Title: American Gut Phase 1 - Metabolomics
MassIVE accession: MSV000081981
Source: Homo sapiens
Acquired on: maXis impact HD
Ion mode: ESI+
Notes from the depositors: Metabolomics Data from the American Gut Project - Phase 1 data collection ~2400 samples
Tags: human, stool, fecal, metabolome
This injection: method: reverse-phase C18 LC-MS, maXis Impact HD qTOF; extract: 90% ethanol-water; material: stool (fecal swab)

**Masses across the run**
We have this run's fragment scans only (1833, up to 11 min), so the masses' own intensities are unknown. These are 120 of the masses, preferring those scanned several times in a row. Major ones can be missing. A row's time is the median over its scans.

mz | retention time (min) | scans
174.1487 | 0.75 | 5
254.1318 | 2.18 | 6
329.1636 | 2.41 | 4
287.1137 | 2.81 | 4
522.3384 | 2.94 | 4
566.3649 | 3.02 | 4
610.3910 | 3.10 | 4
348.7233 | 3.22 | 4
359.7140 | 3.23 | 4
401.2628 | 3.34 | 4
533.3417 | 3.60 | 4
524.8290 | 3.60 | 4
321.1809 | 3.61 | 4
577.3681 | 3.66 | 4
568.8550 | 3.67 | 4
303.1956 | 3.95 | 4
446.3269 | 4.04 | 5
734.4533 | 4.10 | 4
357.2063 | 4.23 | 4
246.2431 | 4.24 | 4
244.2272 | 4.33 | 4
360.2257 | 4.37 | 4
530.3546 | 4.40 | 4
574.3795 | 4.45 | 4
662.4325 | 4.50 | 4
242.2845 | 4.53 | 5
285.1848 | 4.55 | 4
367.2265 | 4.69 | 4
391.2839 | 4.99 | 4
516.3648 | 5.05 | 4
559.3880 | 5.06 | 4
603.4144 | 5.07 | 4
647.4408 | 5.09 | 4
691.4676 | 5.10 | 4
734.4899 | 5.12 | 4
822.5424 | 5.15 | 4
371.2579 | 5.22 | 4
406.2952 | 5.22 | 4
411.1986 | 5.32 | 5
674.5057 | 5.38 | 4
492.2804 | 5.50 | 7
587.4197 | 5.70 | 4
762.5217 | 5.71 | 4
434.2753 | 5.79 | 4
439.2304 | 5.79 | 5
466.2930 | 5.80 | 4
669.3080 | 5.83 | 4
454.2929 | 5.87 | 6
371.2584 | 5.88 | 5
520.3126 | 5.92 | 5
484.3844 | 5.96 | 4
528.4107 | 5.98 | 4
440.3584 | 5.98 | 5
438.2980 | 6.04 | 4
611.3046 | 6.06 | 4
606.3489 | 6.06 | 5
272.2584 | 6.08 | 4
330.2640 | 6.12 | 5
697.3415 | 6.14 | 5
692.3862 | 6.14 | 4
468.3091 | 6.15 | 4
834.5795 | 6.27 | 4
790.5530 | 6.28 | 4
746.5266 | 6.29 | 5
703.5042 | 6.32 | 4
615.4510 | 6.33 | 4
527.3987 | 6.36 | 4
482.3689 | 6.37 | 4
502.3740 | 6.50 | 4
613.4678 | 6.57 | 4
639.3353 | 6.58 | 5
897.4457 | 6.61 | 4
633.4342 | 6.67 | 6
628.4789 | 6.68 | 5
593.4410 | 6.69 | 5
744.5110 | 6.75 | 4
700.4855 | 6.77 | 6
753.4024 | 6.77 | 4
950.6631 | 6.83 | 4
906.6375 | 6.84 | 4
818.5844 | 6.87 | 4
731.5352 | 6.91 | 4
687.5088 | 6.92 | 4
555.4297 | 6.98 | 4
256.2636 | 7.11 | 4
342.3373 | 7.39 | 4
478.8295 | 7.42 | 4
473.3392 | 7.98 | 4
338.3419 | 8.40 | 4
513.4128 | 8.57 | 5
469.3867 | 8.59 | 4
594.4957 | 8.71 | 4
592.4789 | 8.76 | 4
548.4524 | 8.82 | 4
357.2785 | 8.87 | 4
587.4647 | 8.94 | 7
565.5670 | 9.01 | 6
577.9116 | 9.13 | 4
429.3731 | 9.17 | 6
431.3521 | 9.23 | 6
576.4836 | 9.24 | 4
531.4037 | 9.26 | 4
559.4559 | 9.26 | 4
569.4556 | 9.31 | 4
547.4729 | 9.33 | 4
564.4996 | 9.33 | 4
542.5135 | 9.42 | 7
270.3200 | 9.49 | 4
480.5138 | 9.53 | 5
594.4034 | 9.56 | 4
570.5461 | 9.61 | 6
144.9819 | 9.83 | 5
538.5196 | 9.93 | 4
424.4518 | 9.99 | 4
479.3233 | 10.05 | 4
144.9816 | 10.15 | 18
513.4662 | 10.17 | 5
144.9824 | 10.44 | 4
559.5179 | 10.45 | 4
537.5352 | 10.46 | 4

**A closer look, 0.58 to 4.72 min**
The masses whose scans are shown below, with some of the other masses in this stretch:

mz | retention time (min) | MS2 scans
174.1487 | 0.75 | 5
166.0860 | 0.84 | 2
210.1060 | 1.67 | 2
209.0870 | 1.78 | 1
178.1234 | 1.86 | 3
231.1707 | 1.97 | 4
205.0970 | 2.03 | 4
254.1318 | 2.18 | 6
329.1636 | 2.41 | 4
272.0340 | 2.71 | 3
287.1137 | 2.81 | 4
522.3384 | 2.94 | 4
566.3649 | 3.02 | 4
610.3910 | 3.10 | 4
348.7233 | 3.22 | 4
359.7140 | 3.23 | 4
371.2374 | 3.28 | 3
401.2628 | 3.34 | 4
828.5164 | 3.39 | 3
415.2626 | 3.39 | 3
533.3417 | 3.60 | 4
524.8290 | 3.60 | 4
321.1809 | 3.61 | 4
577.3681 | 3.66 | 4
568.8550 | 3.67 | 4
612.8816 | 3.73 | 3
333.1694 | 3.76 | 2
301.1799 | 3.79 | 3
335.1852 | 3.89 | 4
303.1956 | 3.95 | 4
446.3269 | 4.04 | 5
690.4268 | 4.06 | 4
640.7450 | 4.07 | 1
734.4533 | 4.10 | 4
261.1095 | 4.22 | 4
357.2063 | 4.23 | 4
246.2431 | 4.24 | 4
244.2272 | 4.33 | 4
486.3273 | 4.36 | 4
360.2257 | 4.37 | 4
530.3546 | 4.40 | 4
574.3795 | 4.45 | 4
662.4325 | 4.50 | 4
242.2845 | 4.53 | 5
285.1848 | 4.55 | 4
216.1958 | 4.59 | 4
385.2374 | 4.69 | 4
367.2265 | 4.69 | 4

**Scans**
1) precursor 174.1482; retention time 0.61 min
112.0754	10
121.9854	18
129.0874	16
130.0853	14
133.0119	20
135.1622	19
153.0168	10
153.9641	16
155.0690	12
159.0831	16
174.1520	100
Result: Tentative composition C9H20NO2+. A better scan would help confirm this.

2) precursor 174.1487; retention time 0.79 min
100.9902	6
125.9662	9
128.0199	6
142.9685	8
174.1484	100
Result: The ion is C9H20NO2+.

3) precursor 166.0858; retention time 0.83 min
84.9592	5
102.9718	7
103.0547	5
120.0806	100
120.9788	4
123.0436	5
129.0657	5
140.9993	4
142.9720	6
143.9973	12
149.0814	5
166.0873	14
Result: The ion is C9H12NO2+. A better scan would help confirm this.
Assigned peaks:
  103.0547 C8H7+ (CH5NO2 lost)
  120.0806 C8H10N+ (CH2O2 lost)
  123.0436 C7H7O2+ (C2H5N lost)
  166.0873 C9H12NO2+ (precursor)

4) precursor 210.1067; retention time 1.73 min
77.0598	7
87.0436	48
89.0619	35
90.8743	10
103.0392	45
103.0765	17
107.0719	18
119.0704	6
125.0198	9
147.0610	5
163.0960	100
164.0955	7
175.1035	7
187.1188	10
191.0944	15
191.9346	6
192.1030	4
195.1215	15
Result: Fragments with one fitting formula: 103.0392 C4H7O3+, 77.0598 C3H9O2+. No confident formula. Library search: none.

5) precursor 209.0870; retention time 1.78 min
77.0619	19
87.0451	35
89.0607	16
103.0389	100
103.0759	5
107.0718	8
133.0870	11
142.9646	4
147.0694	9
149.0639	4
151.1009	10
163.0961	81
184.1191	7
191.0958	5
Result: No confident formula. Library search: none.

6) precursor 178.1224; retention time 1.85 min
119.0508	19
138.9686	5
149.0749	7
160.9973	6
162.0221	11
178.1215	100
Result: Tentative composition C11H16NO+.

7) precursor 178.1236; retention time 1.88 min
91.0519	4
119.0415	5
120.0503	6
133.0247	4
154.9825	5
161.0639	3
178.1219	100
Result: Tentative composition C11H16NO+. A better scan would help confirm this.

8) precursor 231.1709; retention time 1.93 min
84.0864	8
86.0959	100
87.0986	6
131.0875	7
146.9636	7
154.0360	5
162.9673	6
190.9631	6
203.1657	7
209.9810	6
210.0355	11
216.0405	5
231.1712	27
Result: Tentatively H-Ile-Val-OH, CCC(C)C(N)C(=O)NC(C(=O)O)C(C)C or a related isomer (C11H22N2O3, [M+H]+). Class: Carboxylic acids and derivatives. A better scan would help confirm this.
Assigned peaks:
  86.0959 C5H12N+
  231.1712 C11H23N2O3+ (precursor)
Ranked candidates for C11H22N2O3 [M+H]+:
  47% H-Ile-Val-OH, CCC(C)C(N)C(=O)NC(C(=O)O)C(C)C
  6% Leucylvaline, CC(C)CC(N)C(=O)NC(C(=O)O)C(C)C
  47% none of these

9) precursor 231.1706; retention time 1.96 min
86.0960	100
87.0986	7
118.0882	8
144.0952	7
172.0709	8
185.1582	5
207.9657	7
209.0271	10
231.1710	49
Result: Likely formula C11H22N2O3 ([M+H]+, ion C11H23N2O3+). Class: Carboxylic acids and derivatives. A better scan would help confirm this.
Assigned peaks:
  86.0960 C5H12N+
  231.1710 C11H23N2O3+ (precursor)

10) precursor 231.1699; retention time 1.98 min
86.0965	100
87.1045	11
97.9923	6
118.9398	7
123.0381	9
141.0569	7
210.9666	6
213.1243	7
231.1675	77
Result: Fragments with one fitting formula: 86.0965 C5H12N+. Often a marker: 86.0965 (leucine or isoleucine immonium); isomers are possible. Tentative formulas, best first: C11H23N2O3+ 0.27. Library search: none.

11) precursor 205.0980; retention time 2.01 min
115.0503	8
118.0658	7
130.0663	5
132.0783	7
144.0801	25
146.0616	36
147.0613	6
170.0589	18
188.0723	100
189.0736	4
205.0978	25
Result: Tentative composition C11H13N2O2+. A better scan would help confirm this.

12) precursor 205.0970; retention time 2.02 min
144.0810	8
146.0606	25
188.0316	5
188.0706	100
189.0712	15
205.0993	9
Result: Likely Tryptophan, NC(Cc1c[nH]c2ccccc12)C(=O)O (C11H12N2O2, [M+H]+). Class: Indoles and derivatives. A better scan would help confirm this.
Assigned peaks:
  144.0810 C10H10N+ (CH3NO2 lost)
  146.0606 C9H8NO+ (C2H5NO lost)
  188.0706 C11H10NO2+ (NH3 lost)
Ranked candidates for C11H12N2O2 [M+H]+:
  72% Tryptophan, NC(Cc1c[nH]c2ccccc12)C(=O)O
  28% none of these

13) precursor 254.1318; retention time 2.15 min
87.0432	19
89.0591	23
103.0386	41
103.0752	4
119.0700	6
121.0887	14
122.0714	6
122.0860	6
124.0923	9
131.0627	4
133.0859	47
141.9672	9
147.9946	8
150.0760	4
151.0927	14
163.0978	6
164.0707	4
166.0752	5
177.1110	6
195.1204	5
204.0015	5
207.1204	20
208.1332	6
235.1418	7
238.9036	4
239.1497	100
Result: Fragments with one fitting formula: 87.0432 C4H7O2+. No confident formula. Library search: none.

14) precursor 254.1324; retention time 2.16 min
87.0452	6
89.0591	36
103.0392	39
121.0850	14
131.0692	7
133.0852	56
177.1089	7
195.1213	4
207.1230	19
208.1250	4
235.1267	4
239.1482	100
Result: Fragments with one fitting formula: 121.0850 C5H13O3+, 89.0591 C4H9O2+. Often a marker: 89.0591 (polyethylene glycol unit); isomers are possible. No confident formula. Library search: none.

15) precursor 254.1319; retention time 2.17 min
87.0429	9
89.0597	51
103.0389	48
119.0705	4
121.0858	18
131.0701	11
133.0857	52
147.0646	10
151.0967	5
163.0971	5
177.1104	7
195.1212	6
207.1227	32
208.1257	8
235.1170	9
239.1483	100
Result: Fragments with one fitting formula: 87.0429 C4H7O2+. No confident formula. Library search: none.

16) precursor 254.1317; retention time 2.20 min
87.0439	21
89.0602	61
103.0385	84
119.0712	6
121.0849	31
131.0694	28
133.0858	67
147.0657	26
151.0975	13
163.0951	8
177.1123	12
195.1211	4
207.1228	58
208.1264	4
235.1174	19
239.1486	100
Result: Fragments with one fitting formula: 121.0849 C5H13O3+. No confident formula. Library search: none.

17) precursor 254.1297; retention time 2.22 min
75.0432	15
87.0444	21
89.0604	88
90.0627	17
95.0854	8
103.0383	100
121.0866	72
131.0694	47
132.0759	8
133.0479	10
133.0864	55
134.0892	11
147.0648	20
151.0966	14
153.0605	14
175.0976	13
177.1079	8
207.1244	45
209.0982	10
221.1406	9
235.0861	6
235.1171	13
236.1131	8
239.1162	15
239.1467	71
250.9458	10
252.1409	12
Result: Fragments with one fitting formula: 95.0854 C7H11+. No confident formula. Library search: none.

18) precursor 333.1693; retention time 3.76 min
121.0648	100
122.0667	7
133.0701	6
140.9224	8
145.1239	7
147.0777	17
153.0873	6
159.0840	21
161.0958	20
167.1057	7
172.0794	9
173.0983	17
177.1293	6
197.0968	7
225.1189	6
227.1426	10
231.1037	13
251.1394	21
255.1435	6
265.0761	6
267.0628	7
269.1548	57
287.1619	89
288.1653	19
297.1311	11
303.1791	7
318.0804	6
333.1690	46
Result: Tentative composition C19H25O5+. A better scan would help confirm this.
Assigned peaks:
  121.0648 C8H9O+
  161.0958 C11H13O+
  167.1057 C10H15O2+
  197.0968 C14H13O+
  227.1426 C16H19O+
  269.1548 C18H21O2+ (CH2O2 + H2O lost)
  287.1619 C18H23O3+ (CH2O2 lost)
  333.1690 C19H25O5+ (precursor)

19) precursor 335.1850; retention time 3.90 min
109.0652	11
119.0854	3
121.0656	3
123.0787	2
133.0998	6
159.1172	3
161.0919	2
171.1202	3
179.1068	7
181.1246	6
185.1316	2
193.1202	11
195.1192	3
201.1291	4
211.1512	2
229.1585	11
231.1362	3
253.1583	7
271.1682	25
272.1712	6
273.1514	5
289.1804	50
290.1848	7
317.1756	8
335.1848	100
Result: Likely formula C19H26O5 ([M+H]+, ion C19H27O5+).
Assigned peaks:
  109.0652 C7H9O+
  119.0854 C9H11+
  159.1172 C12H15+
  179.1068 C11H15O2+
  185.1316 C14H17+
  229.1585 C16H21O+
  231.1362 C15H19O2+
  253.1583 C18H21O+
  271.1682 C18H23O2+ (CH2O2 + H2O lost)
  289.1804 C18H25O3+ (CH2O2 lost)
  317.1756 C19H25O4+ (H2O lost)
  335.1848 C19H27O5+ (precursor)

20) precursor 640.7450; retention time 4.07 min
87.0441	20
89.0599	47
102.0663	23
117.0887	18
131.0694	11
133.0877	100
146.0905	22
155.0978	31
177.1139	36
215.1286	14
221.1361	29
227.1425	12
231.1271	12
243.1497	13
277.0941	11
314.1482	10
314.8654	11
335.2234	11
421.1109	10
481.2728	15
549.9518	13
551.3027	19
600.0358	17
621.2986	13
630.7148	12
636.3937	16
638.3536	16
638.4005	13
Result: Fragments with one fitting formula: 89.0599 C4H9O2+, 87.0441 C4H7O2+. Often a marker: 89.0599 (polyethylene glycol unit); isomers are possible. No confident formula. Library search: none.

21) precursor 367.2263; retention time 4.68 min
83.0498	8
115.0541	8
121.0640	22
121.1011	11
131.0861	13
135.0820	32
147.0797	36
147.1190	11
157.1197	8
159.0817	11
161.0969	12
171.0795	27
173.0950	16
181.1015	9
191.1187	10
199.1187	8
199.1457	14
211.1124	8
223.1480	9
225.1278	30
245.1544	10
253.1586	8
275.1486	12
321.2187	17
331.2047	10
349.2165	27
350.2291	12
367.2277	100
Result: The ion is C24H31O3+.
Assigned peaks:
  83.0498 C5H7O+
  115.0541 C9H7+
  121.0640 C8H9O+
  121.1011 C9H13+
  131.0861 C10H11+
  147.0797 C10H11O+
  171.0795 C12H11O+
  173.0950 C12H13O+
  181.1015 C14H13+
  211.1124 C15H15O+
  223.1480 C17H19+
  225.1278 C16H17O+
  245.1544 C16H21O2+
  253.1586 C18H21O+
  321.2187 C23H29O+ (CH2O2 lost)
  331.2047 C24H27O+ (2 H2O lost)
  349.2165 C24H29O2+ (H2O lost)
  367.2277 C24H31O3+ (precursor)

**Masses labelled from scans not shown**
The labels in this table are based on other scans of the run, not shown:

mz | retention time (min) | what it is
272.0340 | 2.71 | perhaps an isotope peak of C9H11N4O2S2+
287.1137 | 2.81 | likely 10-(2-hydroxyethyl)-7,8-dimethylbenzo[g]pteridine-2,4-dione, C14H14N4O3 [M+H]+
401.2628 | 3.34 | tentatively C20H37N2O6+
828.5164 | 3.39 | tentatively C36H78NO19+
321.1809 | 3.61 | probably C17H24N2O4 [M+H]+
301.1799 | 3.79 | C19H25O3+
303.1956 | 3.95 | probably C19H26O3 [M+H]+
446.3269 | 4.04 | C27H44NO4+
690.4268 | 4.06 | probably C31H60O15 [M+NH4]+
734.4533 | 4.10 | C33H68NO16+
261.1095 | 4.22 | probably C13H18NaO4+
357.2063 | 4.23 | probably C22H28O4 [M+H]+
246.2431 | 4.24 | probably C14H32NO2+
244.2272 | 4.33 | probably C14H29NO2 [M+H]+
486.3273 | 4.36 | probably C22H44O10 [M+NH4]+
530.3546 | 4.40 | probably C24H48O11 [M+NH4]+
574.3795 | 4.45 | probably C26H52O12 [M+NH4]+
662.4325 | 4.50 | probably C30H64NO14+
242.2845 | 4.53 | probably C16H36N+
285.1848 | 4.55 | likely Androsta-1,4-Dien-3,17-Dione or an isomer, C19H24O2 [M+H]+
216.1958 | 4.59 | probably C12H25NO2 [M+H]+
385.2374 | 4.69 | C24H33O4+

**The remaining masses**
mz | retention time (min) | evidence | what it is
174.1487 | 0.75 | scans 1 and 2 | tentatively C9H20NO2+
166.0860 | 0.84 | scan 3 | probably C9H12NO2+
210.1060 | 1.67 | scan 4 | unlabelled
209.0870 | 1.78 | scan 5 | unlabelled
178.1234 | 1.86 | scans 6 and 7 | tentatively C11H16NO+
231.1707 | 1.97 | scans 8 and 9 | tentatively H-Ile-Val-OH or an isomer, C11H22N2O3 [M+H]+
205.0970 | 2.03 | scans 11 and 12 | likely Tryptophan, C11H12N2O2 [M+H]+
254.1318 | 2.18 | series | likely an ethoxylated polymer, one of a series 44.026 Da apart in neutral mass
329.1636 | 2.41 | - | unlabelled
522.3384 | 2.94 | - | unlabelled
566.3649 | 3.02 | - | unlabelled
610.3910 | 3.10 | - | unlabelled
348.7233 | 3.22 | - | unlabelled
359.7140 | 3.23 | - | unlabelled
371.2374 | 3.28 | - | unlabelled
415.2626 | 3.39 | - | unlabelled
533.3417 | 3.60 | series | likely an ethoxylated polymer, one of a series 44.026 Da apart in neutral mass
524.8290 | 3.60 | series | likely an ethoxylated polymer, one of a series 44.026 Da apart in neutral mass
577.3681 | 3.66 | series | likely an ethoxylated polymer, one of a series 44.026 Da apart in neutral mass
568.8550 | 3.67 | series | likely an ethoxylated polymer, one of a series 44.026 Da apart in neutral mass
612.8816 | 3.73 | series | likely an ethoxylated polymer, one of a series 44.026 Da apart in neutral mass
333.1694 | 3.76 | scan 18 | tentatively C19H25O5+
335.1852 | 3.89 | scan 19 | probably C19H26O5 [M+H]+
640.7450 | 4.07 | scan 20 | unlabelled
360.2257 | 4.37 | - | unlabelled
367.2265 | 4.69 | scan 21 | C24H31O3+